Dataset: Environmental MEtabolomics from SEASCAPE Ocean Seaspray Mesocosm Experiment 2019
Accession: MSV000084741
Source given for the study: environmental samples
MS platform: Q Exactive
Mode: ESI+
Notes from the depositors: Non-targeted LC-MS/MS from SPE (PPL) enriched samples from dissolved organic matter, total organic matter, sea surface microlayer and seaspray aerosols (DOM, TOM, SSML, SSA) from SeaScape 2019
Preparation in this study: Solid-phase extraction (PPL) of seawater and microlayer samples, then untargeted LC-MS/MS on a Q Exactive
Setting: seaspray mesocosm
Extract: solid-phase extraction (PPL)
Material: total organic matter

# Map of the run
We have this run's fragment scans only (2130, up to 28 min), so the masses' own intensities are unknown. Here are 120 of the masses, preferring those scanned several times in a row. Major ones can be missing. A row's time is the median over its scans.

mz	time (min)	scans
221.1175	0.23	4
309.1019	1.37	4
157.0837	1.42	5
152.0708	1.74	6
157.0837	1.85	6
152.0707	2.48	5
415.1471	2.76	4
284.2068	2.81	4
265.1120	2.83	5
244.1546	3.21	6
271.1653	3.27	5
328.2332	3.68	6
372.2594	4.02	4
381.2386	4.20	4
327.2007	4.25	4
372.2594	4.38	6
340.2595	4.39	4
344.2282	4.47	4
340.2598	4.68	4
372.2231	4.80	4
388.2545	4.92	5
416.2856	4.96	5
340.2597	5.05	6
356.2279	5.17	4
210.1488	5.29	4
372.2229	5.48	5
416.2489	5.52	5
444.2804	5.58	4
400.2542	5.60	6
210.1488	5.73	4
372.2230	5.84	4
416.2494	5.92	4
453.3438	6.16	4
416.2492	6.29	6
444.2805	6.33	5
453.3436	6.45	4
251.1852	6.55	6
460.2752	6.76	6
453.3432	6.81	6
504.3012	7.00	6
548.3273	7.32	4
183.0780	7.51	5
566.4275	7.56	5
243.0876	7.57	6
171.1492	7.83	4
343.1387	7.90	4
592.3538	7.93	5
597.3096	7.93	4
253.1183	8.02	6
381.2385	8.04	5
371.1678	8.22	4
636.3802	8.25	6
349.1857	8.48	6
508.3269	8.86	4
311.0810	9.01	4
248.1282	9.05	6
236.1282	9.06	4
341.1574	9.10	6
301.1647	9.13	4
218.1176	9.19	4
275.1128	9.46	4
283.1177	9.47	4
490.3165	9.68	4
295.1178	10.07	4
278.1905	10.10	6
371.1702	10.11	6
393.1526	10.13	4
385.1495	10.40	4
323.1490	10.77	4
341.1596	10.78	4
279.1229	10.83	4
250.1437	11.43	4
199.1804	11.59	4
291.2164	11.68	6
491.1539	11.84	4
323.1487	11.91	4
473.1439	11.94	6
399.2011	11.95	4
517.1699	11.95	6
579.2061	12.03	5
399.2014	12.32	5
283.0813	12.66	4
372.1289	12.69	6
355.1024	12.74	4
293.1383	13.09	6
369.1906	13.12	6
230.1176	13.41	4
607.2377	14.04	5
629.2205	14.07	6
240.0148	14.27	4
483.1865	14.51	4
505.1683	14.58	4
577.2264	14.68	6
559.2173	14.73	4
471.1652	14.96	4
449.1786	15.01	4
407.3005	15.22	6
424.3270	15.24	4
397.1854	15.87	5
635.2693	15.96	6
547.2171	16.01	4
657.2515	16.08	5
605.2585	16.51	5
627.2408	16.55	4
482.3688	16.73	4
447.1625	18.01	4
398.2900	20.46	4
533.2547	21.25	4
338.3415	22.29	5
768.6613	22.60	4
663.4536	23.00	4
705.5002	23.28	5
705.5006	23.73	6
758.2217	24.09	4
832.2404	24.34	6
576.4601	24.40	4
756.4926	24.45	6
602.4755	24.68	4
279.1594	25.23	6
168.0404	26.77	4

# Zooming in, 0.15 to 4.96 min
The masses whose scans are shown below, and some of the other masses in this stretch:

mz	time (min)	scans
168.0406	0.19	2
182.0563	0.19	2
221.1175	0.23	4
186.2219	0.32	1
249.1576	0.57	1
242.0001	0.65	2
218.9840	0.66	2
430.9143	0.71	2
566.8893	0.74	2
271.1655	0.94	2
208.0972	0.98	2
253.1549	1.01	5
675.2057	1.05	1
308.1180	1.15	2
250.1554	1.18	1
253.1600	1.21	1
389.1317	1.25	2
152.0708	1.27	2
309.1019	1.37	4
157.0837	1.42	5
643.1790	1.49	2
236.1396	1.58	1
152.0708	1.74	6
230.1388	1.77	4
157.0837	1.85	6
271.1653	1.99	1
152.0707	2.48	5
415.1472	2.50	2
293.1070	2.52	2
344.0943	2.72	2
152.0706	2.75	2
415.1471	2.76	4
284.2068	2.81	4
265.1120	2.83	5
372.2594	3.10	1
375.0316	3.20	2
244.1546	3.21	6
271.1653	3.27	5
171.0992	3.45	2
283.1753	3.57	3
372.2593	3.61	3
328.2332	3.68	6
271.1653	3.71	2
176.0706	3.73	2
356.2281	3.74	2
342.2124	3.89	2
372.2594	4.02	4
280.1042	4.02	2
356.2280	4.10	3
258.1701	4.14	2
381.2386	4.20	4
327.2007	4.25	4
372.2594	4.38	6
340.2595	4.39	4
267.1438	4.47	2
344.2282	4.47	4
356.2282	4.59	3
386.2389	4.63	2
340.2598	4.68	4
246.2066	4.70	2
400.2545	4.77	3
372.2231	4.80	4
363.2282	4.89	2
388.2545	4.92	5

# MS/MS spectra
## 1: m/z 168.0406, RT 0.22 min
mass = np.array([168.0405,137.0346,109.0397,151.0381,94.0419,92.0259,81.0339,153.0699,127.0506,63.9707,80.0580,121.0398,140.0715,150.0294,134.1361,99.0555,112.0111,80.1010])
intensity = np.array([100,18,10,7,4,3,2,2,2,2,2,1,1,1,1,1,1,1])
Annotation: By mass alone: 150.0294 C6H4N3O2+, 109.0397 C5H5N2O+.

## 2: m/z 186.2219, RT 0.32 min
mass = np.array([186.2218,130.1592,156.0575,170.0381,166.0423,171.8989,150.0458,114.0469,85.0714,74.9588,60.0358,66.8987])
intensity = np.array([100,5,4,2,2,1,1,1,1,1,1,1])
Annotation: The ion is C12H28N+.

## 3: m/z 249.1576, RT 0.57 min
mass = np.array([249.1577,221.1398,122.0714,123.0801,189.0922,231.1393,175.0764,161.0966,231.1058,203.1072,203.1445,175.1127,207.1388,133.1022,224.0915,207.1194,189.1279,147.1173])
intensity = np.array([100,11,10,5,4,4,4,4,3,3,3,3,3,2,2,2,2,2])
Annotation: The ion is C12H22N2NaO2+. Another ion of the same compound would help confirm this.

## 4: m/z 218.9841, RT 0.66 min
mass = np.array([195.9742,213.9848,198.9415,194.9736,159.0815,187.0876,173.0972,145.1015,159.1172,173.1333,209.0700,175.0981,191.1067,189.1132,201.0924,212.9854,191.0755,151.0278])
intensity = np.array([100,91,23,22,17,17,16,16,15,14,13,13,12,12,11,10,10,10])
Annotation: Likely inorganic or metal-containing ion. This scan alone may not settle the call.

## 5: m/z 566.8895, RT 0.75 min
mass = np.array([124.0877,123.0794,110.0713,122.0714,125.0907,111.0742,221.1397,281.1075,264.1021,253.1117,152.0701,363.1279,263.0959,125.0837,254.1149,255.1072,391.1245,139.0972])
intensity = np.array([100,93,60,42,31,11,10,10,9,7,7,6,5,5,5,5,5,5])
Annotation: Likely salt cluster ion. This scan alone may not settle the call.

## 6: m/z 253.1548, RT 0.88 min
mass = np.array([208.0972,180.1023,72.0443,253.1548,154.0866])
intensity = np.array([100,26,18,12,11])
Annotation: Likely formula C13H20N2O3 ([M+H]+, ion C13H21N2O3+).
Ranked candidates for C13H20N2O3 [M+H]+: 0.06 COc1ccc(OC(=O)N(C)C)c(CN(C)C)c1; 0.04 COc1ccc(CN(C)C)c(OC(=O)N(C)C)c1; 0.90 something else
Peak formulas, by exact mass: 72.0443 C3H6NO+; 154.0866 C8H12NO2+; 180.1023 C10H14NO2+; 208.0972 C11H14NO3+; 253.1548 C13H21N2O3+ (precursor)

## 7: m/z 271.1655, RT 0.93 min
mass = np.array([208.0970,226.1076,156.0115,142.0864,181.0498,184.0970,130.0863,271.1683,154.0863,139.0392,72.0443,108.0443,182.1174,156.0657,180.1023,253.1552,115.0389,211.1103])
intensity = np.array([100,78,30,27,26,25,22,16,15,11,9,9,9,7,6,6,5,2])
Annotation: The ion is C13H23N2O4+. This scan alone may not settle the call.
Ranked candidates for C13H22N2O4 [M+H]+: 0.05 2,4-diacetyl-N,N'-diethylpentanediamide, CCNC(=O)C(CC(C(C)=O)C(=O)NCC)C(C)=O; 0.05 CN(C)C(=O)CC(=O)CCCC(=O)CC(=O)N(C)C (in silico); 0.90 something else
Peak formulas, by exact mass: 72.0443 C3H6NO+; 108.0443 C6H6NO+; 115.0389 C5H7O3+; 130.0863 C6H12NO2+; 139.0392 C7H7O3+; 142.0864 C7H12NO2+; 154.0863 C8H12NO2+; 156.0657 C7H10NO3+; 180.1023 C10H14NO2+; 182.1174 C10H16NO2+; 184.0970 C9H14NO3+; 208.0970 C11H14NO3+; 226.1076 C11H16NO4+; 253.1552 C13H21N2O3+; 271.1683 C13H23N2O4+ (precursor)

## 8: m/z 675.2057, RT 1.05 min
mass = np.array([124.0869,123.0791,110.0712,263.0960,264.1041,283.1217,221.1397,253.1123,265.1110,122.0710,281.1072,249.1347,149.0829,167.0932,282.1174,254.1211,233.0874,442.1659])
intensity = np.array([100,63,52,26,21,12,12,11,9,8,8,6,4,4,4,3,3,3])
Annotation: By mass alone: 124.0869 C6H10N3+, 122.0710 C6H8N3+, 110.0712 C5H8N3+.

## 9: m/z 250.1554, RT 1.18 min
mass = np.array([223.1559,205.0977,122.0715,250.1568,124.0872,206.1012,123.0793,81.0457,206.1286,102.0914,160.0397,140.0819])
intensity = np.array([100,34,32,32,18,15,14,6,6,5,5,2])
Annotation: Mass differences fit C2H7N to 205.0977. By mass alone: 124.0872 C6H10N3+, 122.0715 C6H8N3+.

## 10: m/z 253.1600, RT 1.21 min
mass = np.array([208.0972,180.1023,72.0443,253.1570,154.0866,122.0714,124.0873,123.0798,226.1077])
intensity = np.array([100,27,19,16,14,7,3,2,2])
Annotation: No confident match or formula.

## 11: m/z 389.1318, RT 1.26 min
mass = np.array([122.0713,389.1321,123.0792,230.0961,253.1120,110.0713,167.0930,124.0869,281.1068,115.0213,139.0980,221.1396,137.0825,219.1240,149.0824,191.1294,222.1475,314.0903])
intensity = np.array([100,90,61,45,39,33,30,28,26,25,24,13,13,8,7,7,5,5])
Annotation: The ion is C17H22N2NaO7+. Another ion of the same compound would help confirm this.

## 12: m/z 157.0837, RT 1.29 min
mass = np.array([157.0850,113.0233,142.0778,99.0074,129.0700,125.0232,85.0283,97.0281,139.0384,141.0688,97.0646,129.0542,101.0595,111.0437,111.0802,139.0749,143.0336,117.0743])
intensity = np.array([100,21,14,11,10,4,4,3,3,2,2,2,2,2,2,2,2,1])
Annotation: By mass alone: 129.0542 C6H9O3+, 111.0437 C6H7O2+, 101.0595 C5H9O2+, 97.0281 C5H5O2+, 85.0283 C4H5O2+.

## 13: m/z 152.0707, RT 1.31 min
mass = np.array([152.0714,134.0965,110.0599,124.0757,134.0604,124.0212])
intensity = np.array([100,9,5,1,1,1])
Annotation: Likely formula C8H9NO2 ([M+H]+, ion C8H10NO2+).

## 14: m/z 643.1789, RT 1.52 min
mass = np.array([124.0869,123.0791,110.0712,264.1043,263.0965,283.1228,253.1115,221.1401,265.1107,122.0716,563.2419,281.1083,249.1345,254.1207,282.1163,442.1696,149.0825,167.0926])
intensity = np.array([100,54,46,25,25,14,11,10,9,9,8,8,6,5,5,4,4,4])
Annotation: By mass alone: 124.0869 C6H10N3+, 122.0716 C6H8N3+, 110.0712 C5H8N3+.

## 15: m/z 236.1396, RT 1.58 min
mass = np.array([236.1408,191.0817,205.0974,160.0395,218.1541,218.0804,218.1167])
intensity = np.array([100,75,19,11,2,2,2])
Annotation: Mass differences fit CH5N to 205.0974, C2H7N to 191.0817. Candidate ion formulas, none certain: C12H18N3O2+ 0.57. Under C12H18N3O2+: assigned product ions: 205.0974 C11H13N2O2+, 191.0817 C10H11N2O2+.

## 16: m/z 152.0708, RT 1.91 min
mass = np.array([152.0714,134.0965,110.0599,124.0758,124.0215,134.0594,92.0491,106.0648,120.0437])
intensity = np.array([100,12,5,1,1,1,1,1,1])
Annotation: Likely formula C8H9NO2 ([M+H]+, ion C8H10NO2+).

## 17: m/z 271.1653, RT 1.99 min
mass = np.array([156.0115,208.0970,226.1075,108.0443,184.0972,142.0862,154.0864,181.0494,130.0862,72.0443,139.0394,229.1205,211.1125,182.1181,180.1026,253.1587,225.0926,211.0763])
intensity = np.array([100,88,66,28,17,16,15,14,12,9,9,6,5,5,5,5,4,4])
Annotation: Likely formula C13H22N2O4 ([M+H]+, ion C13H23N2O4+). This scan alone may not settle the call.
Peak formulas, by exact mass: 72.0443 C3H6NO+; 108.0443 C6H6NO+; 130.0862 C6H12NO2+; 139.0394 C7H7O3+; 142.0862 C7H12NO2+; 154.0864 C8H12NO2+; 180.1026 C10H14NO2+; 182.1181 C10H16NO2+; 184.0972 C9H14NO3+; 208.0970 C11H14NO3+; 226.1075 C11H16NO4+

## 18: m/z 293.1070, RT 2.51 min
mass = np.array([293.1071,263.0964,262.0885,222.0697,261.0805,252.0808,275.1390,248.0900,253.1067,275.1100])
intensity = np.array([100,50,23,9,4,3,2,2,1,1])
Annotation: Mass differences fit CH2O to 263.0964. Candidate ion formulas, none certain: C13H17N4O2S+ 0.35.

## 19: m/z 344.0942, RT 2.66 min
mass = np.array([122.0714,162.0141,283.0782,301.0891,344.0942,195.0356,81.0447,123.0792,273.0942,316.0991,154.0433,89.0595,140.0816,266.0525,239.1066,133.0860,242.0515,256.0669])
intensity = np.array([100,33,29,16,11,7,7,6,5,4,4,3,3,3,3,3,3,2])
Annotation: Mass differences fit HNCO to 301.0891. By mass alone: 122.0714 C6H8N3+, 81.0447 C4H5N2+. Candidate ion formulas, none certain: C10H22N3O6S2+ 0.38.

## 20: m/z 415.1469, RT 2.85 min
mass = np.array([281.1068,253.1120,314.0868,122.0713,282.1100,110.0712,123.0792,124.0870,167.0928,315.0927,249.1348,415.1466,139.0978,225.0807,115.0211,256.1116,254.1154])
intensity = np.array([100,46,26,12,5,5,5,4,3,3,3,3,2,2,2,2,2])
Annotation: By mass alone: 122.0713 C6H8N3+. Candidate ion formulas, none certain: C17H27N4O4S2+ 0.31.

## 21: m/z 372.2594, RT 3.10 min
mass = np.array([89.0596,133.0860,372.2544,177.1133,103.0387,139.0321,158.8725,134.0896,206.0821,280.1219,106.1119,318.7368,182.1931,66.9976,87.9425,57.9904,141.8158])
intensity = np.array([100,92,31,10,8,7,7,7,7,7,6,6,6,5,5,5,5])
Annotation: Likely formula C16H34O8 ([M+NH4]+, ion C16H38NO8+). This scan alone may not settle the call.
Ranked candidates for C16H34O8 [M+NH4]+: 0.10 CCOCCOCCOCCOCCOCCOCCOCCO; 0.90 something else
Peak formulas, by exact mass: 89.0596 C4H9O2+; 103.0387 C4H7O3+; 133.0860 C6H13O3+

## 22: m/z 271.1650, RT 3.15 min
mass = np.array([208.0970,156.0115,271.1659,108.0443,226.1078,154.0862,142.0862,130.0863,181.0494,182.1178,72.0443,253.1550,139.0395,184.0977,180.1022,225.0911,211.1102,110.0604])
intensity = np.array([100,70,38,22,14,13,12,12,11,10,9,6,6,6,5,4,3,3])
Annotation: Tentative composition C13H23N2O4+. This scan alone may not settle the call.
Peak formulas, by exact mass: 72.0443 C3H6NO+; 108.0443 C6H6NO+; 130.0863 C6H12NO2+; 139.0395 C7H7O3+; 142.0862 C7H12NO2+; 154.0862 C8H12NO2+; 180.1022 C10H14NO2+; 182.1178 C10H16NO2+; 184.0977 C9H14NO3+; 208.0970 C11H14NO3+; 226.1078 C11H16NO4+; 253.1550 C13H21N2O3+; 271.1659 C13H23N2O4+ (precursor)

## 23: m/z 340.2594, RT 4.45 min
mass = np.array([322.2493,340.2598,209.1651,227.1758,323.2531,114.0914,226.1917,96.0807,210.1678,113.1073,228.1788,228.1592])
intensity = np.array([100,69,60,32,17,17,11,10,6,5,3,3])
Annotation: Likely O=C1CCCCCNC(=O)CCCCCNC(=O)CCCCCN1 (C18H33N3O3, [M+H]+).
Ranked candidates for C18H33N3O3 [M+H]+: 0.75 O=C1CCCCCNC(=O)CCCCCNC(=O)CCCCCN1; 0.25 something else
Peak formulas, by exact mass: 96.0807 C6H10N+; 113.1073 C6H13N2+; 114.0914 C6H12NO+; 209.1651 C12H21N2O+; 226.1917 C12H24N3O+; 227.1758 C12H23N2O2+; 322.2493 C18H32N3O2+; 340.2598 C18H34N3O3+ (precursor)

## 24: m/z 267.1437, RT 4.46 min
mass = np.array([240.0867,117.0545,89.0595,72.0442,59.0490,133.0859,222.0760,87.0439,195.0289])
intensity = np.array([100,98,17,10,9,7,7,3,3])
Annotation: Likely formula C11H22O7 ([M+H]+, ion C11H23O7+).
Ranked candidates for C11H22O7 [M+H]+: 0.26 COC(=O)COCCOCCOCCOCCO; 0.74 something else
Peak formulas, by exact mass: 59.0490 C3H7O+; 89.0595 C4H9O2+; 117.0545 C5H9O3+; 133.0859 C6H13O3+

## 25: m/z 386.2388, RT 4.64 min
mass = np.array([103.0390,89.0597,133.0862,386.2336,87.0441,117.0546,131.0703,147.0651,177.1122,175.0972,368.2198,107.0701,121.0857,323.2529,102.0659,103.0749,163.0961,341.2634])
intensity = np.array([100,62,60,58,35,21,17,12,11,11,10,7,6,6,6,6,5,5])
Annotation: By mass alone: 147.0651 C6H11O4+, 133.0862 C6H13O3+, 131.0703 C6H11O3+, 121.0857 C5H13O3+, 117.0546 C5H9O3+, 107.0701 C4H11O3+, 103.0390 C4H7O3+, 102.0659 C3H8N3O+, 89.0597 C4H9O2+, 87.0441 C4H7O2+. Candidate ion formulas, none certain: C16H36NO9+ 0.31.

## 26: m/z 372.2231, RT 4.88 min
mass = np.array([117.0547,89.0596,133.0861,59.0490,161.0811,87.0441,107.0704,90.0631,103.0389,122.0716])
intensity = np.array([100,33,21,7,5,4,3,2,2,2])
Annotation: Likely COC(=O)COCCOCCOCCOCCOCCOCCO (C15H30O9, [M+NH4]+).
Ranked candidates for C15H30O9 [M+NH4]+: 0.73 COC(=O)COCCOCCOCCOCCOCCOCCO; 0.05 O=C(O)CCOCCOCCOCCOCCOCCOCCO; 0.22 something else
Peak formulas, by exact mass: 59.0490 C3H7O+; 89.0596 C4H9O2+ (*CCOCCO); 117.0547 C5H9O3+; 133.0861 C6H13O3+ (*CCOCCOCCO); 161.0811 C7H13O4+

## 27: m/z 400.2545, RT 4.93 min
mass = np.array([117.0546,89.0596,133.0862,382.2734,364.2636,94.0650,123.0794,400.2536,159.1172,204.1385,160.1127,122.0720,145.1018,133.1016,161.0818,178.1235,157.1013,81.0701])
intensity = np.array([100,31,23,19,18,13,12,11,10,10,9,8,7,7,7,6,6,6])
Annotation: Likely formula C17H34O9 ([M+NH4]+, ion C17H38NO9+). This scan alone may not settle the call.
Ranked candidates for C17H34O9 [M+NH4]+: 0.40 CCOCCOCCOCCOCCOCCOCCOCC(=O)OC; 0.03 CCOC(=O)CCOCCOCCOCCOCCOCCOCCO; 0.57 something else
Peak formulas, by exact mass: 81.0701 C6H9+; 89.0596 C4H9O2+; 117.0546 C5H9O3+; 133.0862 C6H13O3+; 133.1016 C10H13+; 145.1018 C11H13+; 157.1013 C12H13+; 159.1172 C12H15+; 160.1127 C11H14N+; 178.1235 C11H16NO+; 204.1385 C13H18NO+; 400.2536 C17H38NO9+ (precursor)

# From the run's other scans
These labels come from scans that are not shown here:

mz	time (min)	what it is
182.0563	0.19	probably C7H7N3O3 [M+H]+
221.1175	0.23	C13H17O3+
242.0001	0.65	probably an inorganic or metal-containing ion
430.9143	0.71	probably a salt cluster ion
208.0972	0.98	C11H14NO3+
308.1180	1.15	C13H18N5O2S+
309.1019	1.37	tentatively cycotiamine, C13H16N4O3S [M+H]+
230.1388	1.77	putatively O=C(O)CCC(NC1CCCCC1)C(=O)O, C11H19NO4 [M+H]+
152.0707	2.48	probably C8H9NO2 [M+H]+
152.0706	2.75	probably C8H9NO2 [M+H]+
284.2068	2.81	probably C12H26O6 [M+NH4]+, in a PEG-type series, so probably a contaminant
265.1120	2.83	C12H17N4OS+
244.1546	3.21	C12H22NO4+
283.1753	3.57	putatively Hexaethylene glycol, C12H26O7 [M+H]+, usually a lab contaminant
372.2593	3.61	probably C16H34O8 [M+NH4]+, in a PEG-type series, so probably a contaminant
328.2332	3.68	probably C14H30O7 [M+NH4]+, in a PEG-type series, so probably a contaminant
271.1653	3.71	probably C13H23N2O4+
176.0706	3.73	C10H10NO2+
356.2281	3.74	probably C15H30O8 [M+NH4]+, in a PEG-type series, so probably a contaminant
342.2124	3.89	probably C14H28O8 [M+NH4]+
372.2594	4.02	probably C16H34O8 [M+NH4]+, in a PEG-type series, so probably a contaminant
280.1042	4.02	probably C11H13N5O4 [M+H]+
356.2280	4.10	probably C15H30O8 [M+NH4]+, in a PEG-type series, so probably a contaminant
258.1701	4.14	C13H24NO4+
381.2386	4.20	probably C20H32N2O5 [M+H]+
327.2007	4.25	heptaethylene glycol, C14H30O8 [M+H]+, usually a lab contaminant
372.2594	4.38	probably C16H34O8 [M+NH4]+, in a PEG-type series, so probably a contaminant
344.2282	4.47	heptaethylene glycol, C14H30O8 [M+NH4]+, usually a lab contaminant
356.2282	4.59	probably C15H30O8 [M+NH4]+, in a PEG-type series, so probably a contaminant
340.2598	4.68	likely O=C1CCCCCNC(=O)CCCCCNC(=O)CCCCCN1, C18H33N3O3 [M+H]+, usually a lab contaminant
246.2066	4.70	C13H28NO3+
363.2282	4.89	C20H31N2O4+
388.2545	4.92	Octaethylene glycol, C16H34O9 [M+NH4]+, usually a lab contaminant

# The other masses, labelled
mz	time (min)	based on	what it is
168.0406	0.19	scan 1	not assigned
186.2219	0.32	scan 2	probably C12H28N+
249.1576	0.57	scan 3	probably C12H22N2NaO2+
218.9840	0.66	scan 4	probably an inorganic or metal-containing ion
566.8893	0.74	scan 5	probably a salt cluster ion
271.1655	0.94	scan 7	probably C13H23N2O4+
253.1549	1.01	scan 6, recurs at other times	probably C13H20N2O3 [M+H]+ (perhaps background, or a peak's tail)
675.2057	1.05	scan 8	not assigned
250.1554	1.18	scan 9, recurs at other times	not assigned (perhaps background, or a peak's tail)
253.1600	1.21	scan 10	not assigned
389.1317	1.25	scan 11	probably C17H22N2NaO7+
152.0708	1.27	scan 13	probably C8H9NO2 [M+H]+
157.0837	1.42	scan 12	not assigned
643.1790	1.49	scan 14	not assigned
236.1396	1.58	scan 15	not assigned
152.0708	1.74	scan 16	probably C8H9NO2 [M+H]+
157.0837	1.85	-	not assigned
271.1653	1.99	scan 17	probably C13H22N2O4 [M+H]+
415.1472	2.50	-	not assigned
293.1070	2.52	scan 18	not assigned
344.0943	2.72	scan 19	not assigned
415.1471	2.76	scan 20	not assigned
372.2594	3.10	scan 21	probably C16H34O8 [M+NH4]+, in a PEG-type series, so probably a contaminant
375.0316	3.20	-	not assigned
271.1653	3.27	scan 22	tentatively C13H23N2O4+
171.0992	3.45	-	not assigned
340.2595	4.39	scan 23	likely O=C1CCCCCNC(=O)CCCCCNC(=O)CCCCCN1, C18H33N3O3 [M+H]+, usually a lab contaminant
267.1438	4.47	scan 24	probably C11H22O7 [M+H]+
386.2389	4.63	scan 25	not assigned
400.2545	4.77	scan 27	probably C17H34O9 [M+NH4]+, in a PEG-type series, so probably a contaminant
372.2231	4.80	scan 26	likely COC(=O)COCCOCCOCCOCCOCCOCCO, C15H30O9 [M+NH4]+, usually a lab contaminant